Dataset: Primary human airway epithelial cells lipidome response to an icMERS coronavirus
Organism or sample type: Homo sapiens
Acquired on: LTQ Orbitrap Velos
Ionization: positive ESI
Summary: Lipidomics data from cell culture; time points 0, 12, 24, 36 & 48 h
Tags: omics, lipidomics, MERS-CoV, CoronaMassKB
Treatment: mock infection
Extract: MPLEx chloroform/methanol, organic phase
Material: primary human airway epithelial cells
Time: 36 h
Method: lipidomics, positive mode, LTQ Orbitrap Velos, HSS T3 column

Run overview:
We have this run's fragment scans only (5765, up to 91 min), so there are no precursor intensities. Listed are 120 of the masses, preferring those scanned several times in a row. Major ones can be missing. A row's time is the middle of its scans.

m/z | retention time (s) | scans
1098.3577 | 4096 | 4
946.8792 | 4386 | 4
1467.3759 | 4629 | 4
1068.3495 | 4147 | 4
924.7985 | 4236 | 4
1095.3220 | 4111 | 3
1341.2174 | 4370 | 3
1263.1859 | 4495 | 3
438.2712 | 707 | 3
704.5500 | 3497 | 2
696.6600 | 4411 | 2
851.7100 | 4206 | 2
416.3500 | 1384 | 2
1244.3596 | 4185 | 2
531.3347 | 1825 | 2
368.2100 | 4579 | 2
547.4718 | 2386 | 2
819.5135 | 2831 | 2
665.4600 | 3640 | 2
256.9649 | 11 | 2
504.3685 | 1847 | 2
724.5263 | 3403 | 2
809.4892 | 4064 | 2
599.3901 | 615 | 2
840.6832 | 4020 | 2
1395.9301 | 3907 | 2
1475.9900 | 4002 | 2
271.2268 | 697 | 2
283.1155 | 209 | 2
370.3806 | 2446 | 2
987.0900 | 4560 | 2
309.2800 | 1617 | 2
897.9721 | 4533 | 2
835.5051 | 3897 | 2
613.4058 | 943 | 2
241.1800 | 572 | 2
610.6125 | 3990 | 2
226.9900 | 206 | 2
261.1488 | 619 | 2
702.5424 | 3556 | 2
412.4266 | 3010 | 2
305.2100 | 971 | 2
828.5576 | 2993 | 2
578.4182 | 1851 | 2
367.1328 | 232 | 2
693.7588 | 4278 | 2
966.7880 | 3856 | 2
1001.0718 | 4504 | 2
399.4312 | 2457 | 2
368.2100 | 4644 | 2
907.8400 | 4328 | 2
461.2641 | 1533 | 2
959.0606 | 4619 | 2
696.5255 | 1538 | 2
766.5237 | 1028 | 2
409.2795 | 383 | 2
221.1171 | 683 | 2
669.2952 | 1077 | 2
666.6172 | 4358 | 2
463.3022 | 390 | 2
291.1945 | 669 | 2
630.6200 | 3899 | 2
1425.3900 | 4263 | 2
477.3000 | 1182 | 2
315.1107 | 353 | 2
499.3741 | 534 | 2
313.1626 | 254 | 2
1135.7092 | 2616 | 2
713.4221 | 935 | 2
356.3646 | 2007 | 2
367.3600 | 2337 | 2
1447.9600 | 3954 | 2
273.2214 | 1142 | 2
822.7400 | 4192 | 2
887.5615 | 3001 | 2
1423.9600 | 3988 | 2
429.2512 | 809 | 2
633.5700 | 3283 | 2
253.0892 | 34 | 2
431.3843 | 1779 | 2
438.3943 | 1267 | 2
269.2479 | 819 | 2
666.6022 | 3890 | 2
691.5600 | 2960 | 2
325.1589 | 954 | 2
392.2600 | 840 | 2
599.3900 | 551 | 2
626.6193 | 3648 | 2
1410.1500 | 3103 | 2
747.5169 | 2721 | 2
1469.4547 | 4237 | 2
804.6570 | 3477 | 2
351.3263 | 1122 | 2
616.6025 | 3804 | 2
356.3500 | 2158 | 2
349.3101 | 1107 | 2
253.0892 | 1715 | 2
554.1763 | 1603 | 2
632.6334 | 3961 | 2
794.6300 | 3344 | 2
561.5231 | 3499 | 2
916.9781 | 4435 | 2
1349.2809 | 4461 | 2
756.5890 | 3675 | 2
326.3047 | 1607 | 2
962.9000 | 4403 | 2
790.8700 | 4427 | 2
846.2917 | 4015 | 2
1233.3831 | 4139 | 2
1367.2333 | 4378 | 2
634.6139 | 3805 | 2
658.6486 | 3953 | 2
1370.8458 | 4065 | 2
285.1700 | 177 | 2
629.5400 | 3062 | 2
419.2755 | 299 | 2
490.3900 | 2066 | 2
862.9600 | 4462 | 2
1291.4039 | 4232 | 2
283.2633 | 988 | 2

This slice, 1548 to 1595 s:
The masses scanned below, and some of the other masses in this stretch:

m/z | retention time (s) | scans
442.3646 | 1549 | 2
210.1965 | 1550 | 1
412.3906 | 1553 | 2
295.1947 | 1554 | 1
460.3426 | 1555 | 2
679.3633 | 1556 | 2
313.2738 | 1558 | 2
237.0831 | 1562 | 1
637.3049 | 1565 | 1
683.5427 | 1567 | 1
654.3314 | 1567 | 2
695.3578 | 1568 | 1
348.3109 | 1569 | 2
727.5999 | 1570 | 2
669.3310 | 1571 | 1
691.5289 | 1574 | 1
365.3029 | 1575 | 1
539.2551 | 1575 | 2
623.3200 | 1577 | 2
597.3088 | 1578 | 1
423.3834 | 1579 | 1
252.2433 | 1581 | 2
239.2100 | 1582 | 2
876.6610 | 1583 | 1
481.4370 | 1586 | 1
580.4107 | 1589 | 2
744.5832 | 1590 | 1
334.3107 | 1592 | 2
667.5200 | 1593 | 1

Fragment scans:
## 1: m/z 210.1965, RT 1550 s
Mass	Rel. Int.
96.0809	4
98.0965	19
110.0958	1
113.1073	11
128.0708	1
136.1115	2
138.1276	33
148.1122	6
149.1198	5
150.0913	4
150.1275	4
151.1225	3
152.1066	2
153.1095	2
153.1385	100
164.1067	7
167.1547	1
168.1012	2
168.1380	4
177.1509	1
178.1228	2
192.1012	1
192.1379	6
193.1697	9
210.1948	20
C12H24N3+; most likely C12H23N3 as [M+H]+. No structure assigned.
Peak formulas, by exact mass:
- 210.1948: C12H24N3+ precursor
- 193.1697: C12H21N2+ (NH3 lost)
- 153.1385: C9H17N2+ (C3H7N lost)
- 150.1275: C10H16N+ (C2H8N2 lost)
- 138.1276: C9H16N+ (C3H8N2 lost)
- 113.1073: C6H13N2+ (C6H11N lost)
- 98.0965: C6H12N+
- 96.0809: C6H10N+

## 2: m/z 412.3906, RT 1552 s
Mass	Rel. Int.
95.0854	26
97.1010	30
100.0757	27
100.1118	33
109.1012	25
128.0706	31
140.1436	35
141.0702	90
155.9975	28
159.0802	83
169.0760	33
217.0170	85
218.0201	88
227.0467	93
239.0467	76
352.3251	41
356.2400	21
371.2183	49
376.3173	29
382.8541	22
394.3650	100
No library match. No formula scored well. By mass alone: 141.0702 C11H9+, 140.1436 C9H18N+, 109.1012 C8H13+, 100.1118 C6H14N+, 97.1010 C7H13+, 95.0854 C7H11+.

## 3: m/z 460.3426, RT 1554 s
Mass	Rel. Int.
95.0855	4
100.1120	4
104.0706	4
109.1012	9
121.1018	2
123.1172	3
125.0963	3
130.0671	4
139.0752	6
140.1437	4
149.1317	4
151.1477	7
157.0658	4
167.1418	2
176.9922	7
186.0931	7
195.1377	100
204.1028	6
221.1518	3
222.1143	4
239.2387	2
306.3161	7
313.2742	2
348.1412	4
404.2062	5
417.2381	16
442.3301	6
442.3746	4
Ion formula C28H46NO4+; adduct and structure open.
Ranked candidates for C28H42O4 [M+NH4]+:
- CC(C)(C)c1cc(OOc2cc(C(C)(C)C)c(O)c(C(C)(C)C)c2)cc(C(C)(C)C)c1O: 0.21
- none of these: 0.79
Peak formulas, by exact mass:
- 442.3301: C28H44NO3+ (H2O lost)
- 306.3161: C21H40N+
- 204.1028: C12H14NO2+
- 195.1377: C12H19O2+
- 157.0658: C11H9O+
- 151.1477: C11H19+
- 149.1317: C11H17+
- 139.0752: C8H11O2+
- 109.1012: C8H13+
- 95.0855: C7H11+

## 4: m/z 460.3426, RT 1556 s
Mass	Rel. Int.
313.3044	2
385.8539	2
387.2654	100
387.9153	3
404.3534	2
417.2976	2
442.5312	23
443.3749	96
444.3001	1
Ion formula C28H46NO4+; adduct and structure open. This scan alone may not settle the call. Much of the strong signal is not assigned to this ion.

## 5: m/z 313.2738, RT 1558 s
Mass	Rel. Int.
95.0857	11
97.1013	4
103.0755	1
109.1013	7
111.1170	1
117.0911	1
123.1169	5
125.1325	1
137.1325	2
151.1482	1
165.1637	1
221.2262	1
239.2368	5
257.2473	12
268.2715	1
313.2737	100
Likely the lipid MG 16:0 (C19H38O4, [M+H-H2O]+).
Peak formulas, by exact mass:
- 313.2737: C19H37O3+ precursor
- 257.2473: C16H33O2+ (C3H4O lost)
- 239.2368: C16H31O+ (C3H6O2 lost)
- 221.2262: C16H29+ (C3H8O3 lost)
- 165.1637: C12H21+
- 151.1482: C11H19+
- 137.1325: C10H17+
- 125.1325: C9H17+
- 123.1169: C9H15+
- 117.0911: C6H13O2+
- 111.1170: C8H15+
- 109.1013: C8H13+
- 103.0755: C5H11O2+
- 97.1013: C7H13+
- 95.0857: C7H11+

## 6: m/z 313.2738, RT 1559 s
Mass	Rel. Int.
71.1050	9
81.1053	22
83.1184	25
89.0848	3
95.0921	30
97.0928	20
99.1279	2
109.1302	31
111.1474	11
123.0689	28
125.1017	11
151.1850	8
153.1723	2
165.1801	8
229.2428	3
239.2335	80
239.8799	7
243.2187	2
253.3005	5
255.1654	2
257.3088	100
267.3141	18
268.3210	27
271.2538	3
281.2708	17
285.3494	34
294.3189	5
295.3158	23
Ion formula C19H37O3+; adduct and structure open. This scan alone may not settle the call. Much of the strong signal is not assigned to this ion.

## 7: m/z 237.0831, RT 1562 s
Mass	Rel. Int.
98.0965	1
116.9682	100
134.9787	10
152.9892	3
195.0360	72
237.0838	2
Reads as inorganic or metal-containing ion.

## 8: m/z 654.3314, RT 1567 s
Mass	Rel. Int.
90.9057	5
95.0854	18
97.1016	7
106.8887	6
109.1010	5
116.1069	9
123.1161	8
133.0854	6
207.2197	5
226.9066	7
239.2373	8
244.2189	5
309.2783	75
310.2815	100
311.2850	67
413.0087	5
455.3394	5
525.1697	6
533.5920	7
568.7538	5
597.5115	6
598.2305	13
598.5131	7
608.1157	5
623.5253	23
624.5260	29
Formula only (level 4): C35H40FN9O3, [M+H]+.
Peak formulas, by exact mass:
- 244.2189: C13H27FN3+
- 239.2373: C16H31O+
- 123.1161: C9H15+
- 116.1069: C6H14NO+
- 109.1010: C8H13+
- 97.1016: C7H13+
- 95.0854: C7H11+

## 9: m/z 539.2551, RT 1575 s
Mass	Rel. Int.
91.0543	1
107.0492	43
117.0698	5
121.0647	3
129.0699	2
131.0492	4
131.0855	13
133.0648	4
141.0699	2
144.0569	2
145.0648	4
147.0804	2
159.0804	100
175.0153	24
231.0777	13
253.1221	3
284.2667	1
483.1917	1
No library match. Candidate ion formulas, none certain: C31H40O6P+, score 0.17. By mass alone: 131.0855 C10H11+.

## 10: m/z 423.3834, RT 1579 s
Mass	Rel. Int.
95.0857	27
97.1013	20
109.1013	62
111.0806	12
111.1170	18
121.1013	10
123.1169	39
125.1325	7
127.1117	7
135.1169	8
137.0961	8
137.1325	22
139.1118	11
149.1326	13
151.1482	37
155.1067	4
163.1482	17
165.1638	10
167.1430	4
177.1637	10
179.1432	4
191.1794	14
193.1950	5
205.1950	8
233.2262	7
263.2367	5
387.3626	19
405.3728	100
Ion formula C27H51O3+; adduct and structure open.
Peak formulas, by exact mass:
- 405.3728: C27H49O2+ (H2O lost)
- 387.3626: C27H47O+ (2 H2O lost)
- 263.2367: C18H31O+
- 233.2262: C17H29+
- 205.1950: C15H25+
- 193.1950: C14H25+
- 191.1794: C14H23+
- 179.1432: C12H19O+
- 177.1637: C13H21+
- 167.1430: C11H19O+
- 165.1638: C12H21+
- 163.1482: C12H19+
- 155.1067: C9H15O2+
- 151.1482: C11H19+
- 149.1326: C11H17+
- 139.1118: C9H15O+
- 137.1325: C10H17+
- 137.0961: C9H13O+
- 135.1169: C10H15+
- 127.1117: C8H15O+
- 125.1325: C9H17+
- 123.1169: C9H15+
- 121.1013: C9H13+
- 111.1170: C8H15+
- 111.0806: C7H11O+
- 109.1013: C8H13+
- 97.1013: C7H13+
- 95.0857: C7H11+

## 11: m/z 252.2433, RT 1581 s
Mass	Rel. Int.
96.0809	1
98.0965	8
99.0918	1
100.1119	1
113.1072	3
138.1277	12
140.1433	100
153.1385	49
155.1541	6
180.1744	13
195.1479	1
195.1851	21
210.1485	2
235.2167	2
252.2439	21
C15H30N3+; most likely C15H29N3 as [M+H]+. No structure assigned.
Peak formulas, by exact mass:
- 252.2439: C15H30N3+ precursor
- 195.1851: C12H23N2+ (C3H7N lost)
- 180.1744: C12H22N+ (C3H8N2 lost)
- 155.1541: C9H19N2+ (C6H11N lost)
- 153.1385: C9H17N2+ (C6H13N lost)
- 140.1433: C9H18N+
- 138.1277: C9H16N+
- 98.0965: C6H12N+

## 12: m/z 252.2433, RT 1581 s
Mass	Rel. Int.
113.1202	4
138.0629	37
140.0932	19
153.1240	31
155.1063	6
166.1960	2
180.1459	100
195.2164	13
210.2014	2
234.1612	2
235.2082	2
Ion formula C15H30N3+; adduct and structure open. This scan alone may not settle the call. Much of the strong signal is not assigned to this ion.

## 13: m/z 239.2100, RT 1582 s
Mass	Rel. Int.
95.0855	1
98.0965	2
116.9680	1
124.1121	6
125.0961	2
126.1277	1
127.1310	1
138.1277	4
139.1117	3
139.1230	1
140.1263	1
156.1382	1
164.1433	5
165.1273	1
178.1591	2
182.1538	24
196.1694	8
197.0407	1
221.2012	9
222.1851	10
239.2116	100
Ion formula C14H27N2O+; adduct and structure open.
Peak formulas, by exact mass:
- 239.2116: C14H27N2O+ precursor
- 222.1851: C14H24NO+ (NH3 lost)
- 221.2012: C14H25N2+ (H2O lost)
- 196.1694: C12H22NO+ (C2H5N lost)
- 182.1538: C11H20NO+ (C3H7N lost)
- 178.1591: C12H20N+ (C2H7NO lost)
- 164.1433: C11H18N+ (C3H9NO lost)
- 139.1117: C9H15O+
- 138.1277: C9H16N+
- 126.1277: C8H16N+
- 125.0961: C8H13O+
- 124.1121: C8H14N+
- 98.0965: C6H12N+

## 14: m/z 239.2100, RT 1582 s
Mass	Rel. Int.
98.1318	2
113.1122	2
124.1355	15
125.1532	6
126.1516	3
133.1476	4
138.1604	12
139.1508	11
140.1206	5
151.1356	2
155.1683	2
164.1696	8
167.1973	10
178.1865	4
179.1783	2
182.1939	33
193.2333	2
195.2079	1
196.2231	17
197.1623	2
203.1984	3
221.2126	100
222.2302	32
Ion formula C14H27N2O+; adduct and structure open. This scan alone may not settle the call. Much of the strong signal is not assigned to this ion.

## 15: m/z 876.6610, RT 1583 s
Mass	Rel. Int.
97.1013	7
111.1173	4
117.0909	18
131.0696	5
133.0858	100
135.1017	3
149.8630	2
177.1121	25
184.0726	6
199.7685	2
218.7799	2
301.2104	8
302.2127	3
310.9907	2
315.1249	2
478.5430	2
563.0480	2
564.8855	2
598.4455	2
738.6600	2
C44H94NO15+; most likely C44H90O15 as [M+NH4]+. No structure assigned. Likely class: Organooxygen compounds.
Ranked candidates for C44H90O15 [M+NH4]+:
- CCCCCCCCCCCCCCCCOCCOCCOCCOCCOCCOCCOCCOCCOCCOCCOCCOCCOCCOCCO: 0.48
- none of these: 0.52
Peak formulas, by exact mass:
- 177.1121: C8H17O4+
- 133.0858: C6H13O3+
- 131.0696: C6H11O3+
- 117.0909: C6H13O2+
- 97.1013: C7H13+

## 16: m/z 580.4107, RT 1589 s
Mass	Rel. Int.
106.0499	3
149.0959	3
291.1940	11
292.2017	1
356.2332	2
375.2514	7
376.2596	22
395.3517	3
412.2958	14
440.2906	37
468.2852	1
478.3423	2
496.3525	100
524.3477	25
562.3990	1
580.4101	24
Best ion formula, uncertain: C35H54N3O4+.
Peak formulas, by exact mass:
- 580.4101: C35H54N3O4+ precursor
- 524.3477: C31H46N3O4+ (C4H8 lost)
- 496.3525: C30H46N3O3+ (C5H8O lost)
- 440.2906: C26H38N3O3+
- 412.2958: C25H38N3O2+
- 376.2596: C21H34N3O3+
- 375.2514: C23H35O4+

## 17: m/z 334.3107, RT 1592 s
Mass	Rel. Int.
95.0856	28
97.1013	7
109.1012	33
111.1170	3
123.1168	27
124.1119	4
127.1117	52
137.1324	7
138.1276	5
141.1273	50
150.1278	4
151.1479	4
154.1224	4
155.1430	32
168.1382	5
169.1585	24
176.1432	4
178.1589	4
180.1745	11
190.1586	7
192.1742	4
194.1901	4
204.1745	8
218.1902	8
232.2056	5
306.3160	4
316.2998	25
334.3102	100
Ion formula C22H40NO+; adduct and structure open.
Peak formulas, by exact mass:
- 334.3102: C22H40NO+ precursor
- 316.2998: C22H38N+ (H2O lost)
- 306.3160: C21H40N+ (CO lost)
- 232.2056: C16H26N+
- 218.1902: C15H24N+
- 204.1745: C14H22N+
- 194.1901: C13H24N+
- 192.1742: C13H22N+
- 190.1586: C13H20N+
- 180.1745: C12H22N+
- 178.1589: C12H20N+
- 176.1432: C12H18N+
- 169.1585: C11H21O+
- 168.1382: C10H18NO+
- 155.1430: C10H19O+
- 154.1224: C9H16NO+
- 151.1479: C11H19+
- 150.1278: C10H16N+
- 141.1273: C9H17O+
- 138.1276: C9H16N+
- 137.1324: C10H17+
- 127.1117: C8H15O+
- 124.1119: C8H14N+
- 123.1168: C9H15+
- 111.1170: C8H15+
- 109.1012: C8H13+
- 97.1013: C7H13+
- 95.0856: C7H11+

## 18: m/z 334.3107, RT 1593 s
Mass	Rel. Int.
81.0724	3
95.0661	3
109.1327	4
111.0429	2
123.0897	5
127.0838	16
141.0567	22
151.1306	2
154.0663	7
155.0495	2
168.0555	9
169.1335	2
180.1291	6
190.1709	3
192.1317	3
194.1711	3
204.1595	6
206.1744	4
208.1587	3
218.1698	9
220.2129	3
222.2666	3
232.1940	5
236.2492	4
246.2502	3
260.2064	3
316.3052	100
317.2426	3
Best ion formula, uncertain: C22H40NO+. Much of the strong signal is not assigned to this ion.

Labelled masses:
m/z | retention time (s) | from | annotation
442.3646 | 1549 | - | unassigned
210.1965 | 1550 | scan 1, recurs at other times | probably C12H23N3 [M+H]+ (perhaps background, or a peak's tail)
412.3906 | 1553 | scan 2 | unassigned
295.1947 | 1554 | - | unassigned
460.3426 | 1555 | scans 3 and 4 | C28H46NO4+
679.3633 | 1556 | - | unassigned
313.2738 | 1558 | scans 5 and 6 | likely MG 16:0, C19H38O4 [M+H-H2O]+
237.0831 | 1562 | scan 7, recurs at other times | probably an inorganic or metal-containing ion (perhaps background, or a peak's tail)
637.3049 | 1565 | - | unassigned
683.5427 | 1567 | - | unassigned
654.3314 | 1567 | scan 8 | probably C35H40FN9O3 [M+H]+
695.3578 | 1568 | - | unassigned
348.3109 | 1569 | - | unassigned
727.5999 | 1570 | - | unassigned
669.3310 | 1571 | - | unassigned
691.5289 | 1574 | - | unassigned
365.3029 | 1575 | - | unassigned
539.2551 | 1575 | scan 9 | unassigned
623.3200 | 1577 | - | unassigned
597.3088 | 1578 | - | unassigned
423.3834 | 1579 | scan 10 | C27H51O3+
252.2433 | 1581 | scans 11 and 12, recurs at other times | probably C15H29N3 [M+H]+ (perhaps background, or a peak's tail)
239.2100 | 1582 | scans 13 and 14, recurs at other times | C14H27N2O+ (perhaps background, or a peak's tail)
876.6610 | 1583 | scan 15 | probably C44H90O15 [M+NH4]+
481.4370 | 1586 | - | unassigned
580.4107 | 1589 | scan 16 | tentatively C35H54N3O4+
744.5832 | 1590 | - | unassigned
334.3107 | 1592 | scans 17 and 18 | C22H40NO+
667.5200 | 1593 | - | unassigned